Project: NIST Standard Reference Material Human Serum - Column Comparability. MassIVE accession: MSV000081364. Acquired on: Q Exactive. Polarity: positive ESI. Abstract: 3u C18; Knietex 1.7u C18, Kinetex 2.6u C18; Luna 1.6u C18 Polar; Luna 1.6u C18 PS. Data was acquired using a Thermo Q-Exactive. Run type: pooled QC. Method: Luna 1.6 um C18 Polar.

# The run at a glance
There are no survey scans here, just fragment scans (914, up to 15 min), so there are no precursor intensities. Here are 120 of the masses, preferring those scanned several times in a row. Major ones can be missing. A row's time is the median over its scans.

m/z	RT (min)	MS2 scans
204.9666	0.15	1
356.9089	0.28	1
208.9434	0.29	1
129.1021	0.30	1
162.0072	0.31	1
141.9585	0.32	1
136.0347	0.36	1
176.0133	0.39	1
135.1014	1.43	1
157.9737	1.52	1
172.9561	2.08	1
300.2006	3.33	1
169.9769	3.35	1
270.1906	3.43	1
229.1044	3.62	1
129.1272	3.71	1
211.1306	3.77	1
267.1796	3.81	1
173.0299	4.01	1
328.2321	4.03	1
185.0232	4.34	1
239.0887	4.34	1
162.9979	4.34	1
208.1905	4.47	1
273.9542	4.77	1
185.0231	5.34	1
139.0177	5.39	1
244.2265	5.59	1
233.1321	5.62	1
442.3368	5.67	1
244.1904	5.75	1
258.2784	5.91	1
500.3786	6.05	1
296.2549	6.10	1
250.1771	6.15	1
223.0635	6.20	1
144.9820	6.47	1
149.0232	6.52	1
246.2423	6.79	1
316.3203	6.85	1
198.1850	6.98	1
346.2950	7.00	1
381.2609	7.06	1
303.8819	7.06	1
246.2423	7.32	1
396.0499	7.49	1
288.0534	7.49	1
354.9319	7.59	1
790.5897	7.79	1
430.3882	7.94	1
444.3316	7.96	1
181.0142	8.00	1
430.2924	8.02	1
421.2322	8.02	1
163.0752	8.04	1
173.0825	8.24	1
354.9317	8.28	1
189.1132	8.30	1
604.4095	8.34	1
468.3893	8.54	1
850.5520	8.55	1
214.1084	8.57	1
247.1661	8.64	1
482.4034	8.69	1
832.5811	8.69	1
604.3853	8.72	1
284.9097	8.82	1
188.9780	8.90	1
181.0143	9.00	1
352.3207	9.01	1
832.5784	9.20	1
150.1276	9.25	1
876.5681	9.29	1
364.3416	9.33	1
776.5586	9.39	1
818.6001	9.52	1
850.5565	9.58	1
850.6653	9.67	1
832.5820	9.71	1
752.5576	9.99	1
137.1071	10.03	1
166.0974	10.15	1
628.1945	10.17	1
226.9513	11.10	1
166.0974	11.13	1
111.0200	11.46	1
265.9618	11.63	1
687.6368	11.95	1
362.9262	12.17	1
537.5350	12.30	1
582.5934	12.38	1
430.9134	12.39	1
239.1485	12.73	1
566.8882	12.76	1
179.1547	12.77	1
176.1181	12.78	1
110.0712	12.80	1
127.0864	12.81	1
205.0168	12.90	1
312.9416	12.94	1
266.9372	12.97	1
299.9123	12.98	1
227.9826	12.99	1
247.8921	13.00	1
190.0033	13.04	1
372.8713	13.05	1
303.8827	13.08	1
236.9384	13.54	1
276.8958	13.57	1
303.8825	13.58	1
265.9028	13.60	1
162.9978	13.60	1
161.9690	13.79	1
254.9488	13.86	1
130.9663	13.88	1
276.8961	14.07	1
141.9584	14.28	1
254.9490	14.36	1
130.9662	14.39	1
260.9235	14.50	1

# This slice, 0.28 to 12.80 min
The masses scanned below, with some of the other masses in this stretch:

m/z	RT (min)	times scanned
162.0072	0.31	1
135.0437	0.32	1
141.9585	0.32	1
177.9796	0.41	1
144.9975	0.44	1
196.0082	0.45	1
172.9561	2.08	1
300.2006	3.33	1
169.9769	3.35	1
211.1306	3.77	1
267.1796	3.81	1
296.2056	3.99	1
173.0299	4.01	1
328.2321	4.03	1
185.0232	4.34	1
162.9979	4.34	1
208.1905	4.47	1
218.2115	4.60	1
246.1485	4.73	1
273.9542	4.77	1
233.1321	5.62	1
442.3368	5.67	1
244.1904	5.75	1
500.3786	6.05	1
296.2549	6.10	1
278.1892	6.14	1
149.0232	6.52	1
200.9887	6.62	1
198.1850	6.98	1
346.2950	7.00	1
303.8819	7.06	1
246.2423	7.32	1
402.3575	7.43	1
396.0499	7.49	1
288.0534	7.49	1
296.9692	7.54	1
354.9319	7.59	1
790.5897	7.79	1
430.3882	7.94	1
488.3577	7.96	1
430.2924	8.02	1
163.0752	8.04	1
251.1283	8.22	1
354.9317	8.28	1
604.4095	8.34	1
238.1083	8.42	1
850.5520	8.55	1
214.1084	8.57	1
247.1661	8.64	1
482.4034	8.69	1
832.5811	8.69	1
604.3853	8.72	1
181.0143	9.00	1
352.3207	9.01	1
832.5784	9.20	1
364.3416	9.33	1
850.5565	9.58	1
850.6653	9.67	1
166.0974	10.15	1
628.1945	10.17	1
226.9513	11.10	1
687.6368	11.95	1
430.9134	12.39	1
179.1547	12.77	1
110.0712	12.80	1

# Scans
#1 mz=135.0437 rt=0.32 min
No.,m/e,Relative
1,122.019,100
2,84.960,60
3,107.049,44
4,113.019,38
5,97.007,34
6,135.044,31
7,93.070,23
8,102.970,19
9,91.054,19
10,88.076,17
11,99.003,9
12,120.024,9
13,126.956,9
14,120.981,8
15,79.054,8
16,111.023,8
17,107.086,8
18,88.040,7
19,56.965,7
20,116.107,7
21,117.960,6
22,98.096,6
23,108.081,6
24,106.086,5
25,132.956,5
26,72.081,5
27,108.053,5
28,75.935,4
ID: Mass differences fit CO to 107.049, CO2 to 91.054. Ion formula probably C8H7O2+. Another ion of the same compound would help confirm this. Much of the strong signal is not assigned to this ion.

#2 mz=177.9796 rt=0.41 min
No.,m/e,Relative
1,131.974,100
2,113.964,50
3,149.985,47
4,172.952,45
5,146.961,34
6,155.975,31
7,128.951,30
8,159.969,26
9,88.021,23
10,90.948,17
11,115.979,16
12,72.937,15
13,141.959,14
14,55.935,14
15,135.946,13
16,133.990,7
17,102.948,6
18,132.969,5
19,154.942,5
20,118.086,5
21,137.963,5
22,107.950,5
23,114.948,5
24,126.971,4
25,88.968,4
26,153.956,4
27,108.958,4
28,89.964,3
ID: Likely inorganic or metal-containing ion. (p = 0.80)

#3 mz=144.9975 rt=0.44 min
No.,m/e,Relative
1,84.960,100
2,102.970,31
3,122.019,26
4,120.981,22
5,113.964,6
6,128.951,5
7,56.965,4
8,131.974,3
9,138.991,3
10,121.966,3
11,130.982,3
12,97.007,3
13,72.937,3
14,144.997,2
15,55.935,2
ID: Likely inorganic or metal-containing ion. (p = 0.80)

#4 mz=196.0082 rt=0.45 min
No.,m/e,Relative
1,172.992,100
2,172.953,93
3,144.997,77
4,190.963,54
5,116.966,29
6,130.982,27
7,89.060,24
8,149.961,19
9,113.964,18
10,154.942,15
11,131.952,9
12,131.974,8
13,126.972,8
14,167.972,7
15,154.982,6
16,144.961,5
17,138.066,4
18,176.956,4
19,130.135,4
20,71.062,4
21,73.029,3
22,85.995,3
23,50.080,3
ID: Likely inorganic or metal-containing ion. (p = 0.80)

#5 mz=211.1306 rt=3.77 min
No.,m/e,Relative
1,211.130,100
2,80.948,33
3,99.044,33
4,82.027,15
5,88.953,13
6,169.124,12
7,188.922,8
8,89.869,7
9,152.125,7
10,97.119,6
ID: Ion formula probably C10H20NaO3+. Another ion of the same compound would help confirm this.

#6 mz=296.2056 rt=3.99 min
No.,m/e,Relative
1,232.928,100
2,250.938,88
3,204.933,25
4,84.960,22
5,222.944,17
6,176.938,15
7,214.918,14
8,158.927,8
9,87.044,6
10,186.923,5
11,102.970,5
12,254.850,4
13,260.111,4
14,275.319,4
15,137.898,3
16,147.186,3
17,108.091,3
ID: Likely inorganic or metal-containing ion. (p = 0.80)

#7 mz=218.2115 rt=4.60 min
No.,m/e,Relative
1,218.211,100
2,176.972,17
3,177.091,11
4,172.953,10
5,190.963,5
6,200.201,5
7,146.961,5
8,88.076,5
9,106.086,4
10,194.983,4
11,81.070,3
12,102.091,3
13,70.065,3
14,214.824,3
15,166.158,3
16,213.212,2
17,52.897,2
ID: Mass differences fit H2O to 200.201. The ion is C12H28NO2+.

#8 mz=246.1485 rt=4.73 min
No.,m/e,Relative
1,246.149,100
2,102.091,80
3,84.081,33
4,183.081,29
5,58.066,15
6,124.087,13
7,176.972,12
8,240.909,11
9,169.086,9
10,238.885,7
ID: [M+H]+ of C15H19NO2; best candidate, uncertain: 1-(dimethylamino)-3-naphthalen-1-yloxypropan-2-ol, CN(C)CC(O)COc1cccc2ccccc12. (p = 0.65). Likely class: Naphthalenes.
Ranked candidates for C15H19NO2 [M+H]+:
  1-(dimethylamino)-3-naphthalen-1-yloxypropan-2-ol, CN(C)CC(O)COc1cccc2ccccc12 (0.65)
  1-methoxy-N-methyl-3-naphthalen-1-yloxypropan-2-amine, CNC(COC)COc1cccc2ccccc12 (0.04)
  none of these (0.31)

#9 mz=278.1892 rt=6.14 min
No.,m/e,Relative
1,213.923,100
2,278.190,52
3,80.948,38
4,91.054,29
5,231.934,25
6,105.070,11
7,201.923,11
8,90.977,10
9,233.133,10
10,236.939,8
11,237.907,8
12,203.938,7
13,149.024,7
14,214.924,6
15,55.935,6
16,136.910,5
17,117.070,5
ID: Ion formula probably C20H24N+. Much of the strong signal is not assigned to this ion.

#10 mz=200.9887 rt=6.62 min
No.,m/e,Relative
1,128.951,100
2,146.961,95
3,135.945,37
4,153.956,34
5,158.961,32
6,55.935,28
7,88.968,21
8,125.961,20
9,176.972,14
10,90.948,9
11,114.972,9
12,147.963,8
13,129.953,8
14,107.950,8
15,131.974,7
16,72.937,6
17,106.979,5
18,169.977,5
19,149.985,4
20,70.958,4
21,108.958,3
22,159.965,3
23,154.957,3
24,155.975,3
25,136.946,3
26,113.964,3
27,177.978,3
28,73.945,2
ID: Likely inorganic or metal-containing ion. (p = 0.80)

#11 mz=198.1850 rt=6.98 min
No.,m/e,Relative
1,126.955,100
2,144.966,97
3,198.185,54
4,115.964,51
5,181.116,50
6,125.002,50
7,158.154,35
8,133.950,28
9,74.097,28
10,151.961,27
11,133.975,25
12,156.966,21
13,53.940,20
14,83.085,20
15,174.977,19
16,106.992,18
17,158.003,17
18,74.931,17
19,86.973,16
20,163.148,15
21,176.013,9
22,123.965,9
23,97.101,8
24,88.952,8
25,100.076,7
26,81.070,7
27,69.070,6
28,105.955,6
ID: Mass differences fit H2O + NH3 to 163.148. Ion formula probably C12H24NO+. This spectrum alone may not be enough to confirm it. Much of the strong signal is not assigned to this ion.

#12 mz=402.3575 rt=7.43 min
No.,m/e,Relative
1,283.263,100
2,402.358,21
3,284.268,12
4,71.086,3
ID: Ion formula probably C23H48NO4+. (p = 0.76)

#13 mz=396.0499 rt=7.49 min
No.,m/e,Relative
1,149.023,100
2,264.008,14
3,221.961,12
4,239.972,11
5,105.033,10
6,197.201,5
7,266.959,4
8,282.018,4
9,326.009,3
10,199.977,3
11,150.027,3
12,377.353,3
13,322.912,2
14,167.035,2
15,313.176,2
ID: Mass differences fit C5H8O4 to 264.008. Formula candidates: C15H14N3O8S+, score 0.44. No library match.

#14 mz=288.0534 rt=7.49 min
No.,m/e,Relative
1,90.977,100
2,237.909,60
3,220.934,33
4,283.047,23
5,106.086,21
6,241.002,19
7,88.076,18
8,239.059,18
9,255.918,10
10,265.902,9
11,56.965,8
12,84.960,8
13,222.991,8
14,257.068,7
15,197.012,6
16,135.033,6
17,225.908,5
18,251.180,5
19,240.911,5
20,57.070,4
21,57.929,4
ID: No confident formula. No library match.

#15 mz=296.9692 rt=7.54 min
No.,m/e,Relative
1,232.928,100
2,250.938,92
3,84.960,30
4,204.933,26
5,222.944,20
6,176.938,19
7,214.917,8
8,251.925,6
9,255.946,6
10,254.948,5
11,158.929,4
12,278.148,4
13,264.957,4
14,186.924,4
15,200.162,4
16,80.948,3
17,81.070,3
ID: Likely inorganic or metal-containing ion. (p = 0.80)

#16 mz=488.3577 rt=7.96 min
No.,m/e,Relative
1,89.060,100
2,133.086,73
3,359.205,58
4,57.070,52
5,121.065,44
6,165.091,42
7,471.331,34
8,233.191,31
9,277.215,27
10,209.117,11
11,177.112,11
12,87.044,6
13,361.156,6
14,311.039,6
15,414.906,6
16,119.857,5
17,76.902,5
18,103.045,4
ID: Mass differences fit NH3 to 471.331. Assigned ions: 359.205 C18H31O7+, 121.065 C8H9O+, 57.070 C4H9+. Likely CC(C)(C)CC(C)(C)c1ccc(OCCOCCOCCOCCOCCOCCO)cc1 (C26H46O7, [M+NH4]+). (p = 0.78). Likely class: Benzene and substituted derivatives.
Ranked candidates for C26H46O7 [M+NH4]+:
  CC(C)(C)CC(C)(C)c1ccc(OCCOCCOCCOCCOCCOCCO)cc1 (0.78)
  none of these (0.22)

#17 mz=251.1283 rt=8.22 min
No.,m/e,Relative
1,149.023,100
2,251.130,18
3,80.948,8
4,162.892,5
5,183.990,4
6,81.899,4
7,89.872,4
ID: Formula candidates: C14H19O4+, score 0.09. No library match.

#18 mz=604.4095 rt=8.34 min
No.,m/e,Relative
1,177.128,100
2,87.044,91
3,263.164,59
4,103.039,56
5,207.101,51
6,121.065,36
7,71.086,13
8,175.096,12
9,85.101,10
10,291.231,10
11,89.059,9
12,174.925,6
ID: Formula candidates: C37H54N3O4+, score 0.38. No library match.

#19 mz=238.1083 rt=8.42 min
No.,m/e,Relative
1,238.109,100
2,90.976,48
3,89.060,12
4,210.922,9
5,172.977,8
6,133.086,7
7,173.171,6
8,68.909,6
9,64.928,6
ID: No confident formula. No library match.

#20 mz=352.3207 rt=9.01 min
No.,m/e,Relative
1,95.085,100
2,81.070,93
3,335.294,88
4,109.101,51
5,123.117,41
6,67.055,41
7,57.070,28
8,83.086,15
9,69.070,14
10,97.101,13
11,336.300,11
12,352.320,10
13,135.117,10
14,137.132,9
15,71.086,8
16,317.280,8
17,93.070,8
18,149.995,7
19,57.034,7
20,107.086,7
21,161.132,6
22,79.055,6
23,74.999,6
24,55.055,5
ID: Mass differences fit NH3 to 335.294. A weak lead: FA 22:3, C22H38O2, [M+NH4]+. (p = 0.50)

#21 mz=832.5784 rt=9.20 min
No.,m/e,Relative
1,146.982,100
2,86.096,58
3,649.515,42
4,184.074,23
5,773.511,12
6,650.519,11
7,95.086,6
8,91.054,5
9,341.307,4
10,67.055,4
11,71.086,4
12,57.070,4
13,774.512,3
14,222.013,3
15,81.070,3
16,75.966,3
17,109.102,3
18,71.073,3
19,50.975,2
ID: Ion C46H84NNaO8P+, likely [M+Na]+ of C46H84NO8P; structure open. (p = 0.84) Likely class: Glycerophospholipids.

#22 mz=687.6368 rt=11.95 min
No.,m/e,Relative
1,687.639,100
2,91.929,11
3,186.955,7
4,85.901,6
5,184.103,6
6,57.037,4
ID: Likely inorganic or metal-containing ion. (p = 0.65)

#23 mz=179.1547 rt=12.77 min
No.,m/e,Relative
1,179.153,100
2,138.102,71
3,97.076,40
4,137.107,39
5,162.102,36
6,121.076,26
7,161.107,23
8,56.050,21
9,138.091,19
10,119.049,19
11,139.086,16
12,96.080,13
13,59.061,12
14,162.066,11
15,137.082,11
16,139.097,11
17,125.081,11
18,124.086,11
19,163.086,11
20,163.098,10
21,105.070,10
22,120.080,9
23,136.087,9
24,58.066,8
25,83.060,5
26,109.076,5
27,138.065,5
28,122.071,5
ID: Mass differences fit C3H6 to 137.107. Assigned product ions: 137.107 C8H13N2+, 97.076 C5H9N2+. Ion formula probably C11H19N2+.

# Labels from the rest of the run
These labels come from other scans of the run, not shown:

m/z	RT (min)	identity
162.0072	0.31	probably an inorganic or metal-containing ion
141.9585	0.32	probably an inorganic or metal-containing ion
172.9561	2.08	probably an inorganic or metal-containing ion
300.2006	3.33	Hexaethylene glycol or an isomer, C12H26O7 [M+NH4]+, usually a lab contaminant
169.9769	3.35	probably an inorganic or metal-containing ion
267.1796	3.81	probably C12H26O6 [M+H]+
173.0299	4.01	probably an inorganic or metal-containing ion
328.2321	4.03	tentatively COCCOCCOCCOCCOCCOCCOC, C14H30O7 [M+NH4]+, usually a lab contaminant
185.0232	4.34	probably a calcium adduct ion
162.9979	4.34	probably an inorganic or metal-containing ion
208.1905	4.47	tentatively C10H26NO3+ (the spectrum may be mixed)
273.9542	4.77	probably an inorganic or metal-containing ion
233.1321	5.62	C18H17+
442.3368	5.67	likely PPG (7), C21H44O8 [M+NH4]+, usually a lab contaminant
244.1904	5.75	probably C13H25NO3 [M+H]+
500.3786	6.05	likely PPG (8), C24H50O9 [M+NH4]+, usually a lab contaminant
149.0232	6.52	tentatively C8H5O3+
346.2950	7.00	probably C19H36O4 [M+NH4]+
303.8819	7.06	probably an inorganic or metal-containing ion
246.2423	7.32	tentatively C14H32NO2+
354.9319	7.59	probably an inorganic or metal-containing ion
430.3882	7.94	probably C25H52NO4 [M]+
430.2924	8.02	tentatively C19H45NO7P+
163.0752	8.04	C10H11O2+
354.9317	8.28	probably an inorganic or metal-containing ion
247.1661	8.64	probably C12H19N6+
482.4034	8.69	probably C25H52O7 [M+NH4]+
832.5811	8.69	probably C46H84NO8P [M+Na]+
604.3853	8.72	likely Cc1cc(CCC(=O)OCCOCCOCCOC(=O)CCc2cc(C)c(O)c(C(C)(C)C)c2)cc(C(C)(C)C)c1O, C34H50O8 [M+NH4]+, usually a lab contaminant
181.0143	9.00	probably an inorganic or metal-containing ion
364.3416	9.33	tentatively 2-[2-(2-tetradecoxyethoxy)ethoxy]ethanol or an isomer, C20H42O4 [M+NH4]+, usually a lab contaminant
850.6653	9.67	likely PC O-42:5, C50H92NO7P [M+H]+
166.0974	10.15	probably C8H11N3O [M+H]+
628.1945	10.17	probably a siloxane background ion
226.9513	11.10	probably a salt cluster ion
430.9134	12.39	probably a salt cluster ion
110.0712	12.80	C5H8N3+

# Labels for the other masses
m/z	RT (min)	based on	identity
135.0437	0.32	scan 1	tentatively C8H7O2+ (the spectrum may be mixed)
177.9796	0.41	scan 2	probably an inorganic or metal-containing ion
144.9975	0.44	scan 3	probably an inorganic or metal-containing ion
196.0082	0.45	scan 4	probably an inorganic or metal-containing ion
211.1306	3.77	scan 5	tentatively C10H20NaO3+
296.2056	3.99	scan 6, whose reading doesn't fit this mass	unknown
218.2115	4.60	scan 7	probably C12H28NO2+
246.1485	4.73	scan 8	tentatively 1-(dimethylamino)-3-naphthalen-1-yloxypropan-2-ol, C15H19NO2 [M+H]+
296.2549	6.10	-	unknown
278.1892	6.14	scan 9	tentatively C20H24N+ (the spectrum may be mixed)
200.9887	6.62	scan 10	probably an inorganic or metal-containing ion
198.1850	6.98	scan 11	tentatively C12H24NO+ (the spectrum may be mixed)
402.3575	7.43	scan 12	tentatively C23H48NO4+
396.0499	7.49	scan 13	unknown
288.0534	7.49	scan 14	unknown
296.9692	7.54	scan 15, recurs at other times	probably an inorganic or metal-containing ion (perhaps background, or a peak's tail)
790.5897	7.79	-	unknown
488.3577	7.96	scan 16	likely CC(C)(C)CC(C)(C)c1ccc(OCCOCCOCCOCCOCCOCCO)cc1, C26H46O7 [M+NH4]+, usually a lab contaminant
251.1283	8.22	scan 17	unknown
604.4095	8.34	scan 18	unknown
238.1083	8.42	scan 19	unknown
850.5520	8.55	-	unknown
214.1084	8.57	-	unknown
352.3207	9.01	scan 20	tentatively FA 22:3, C22H38O2 [M+NH4]+
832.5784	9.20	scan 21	probably C46H84NO8P [M+Na]+
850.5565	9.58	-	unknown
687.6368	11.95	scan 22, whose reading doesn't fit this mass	unknown
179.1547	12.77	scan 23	tentatively C11H19N2+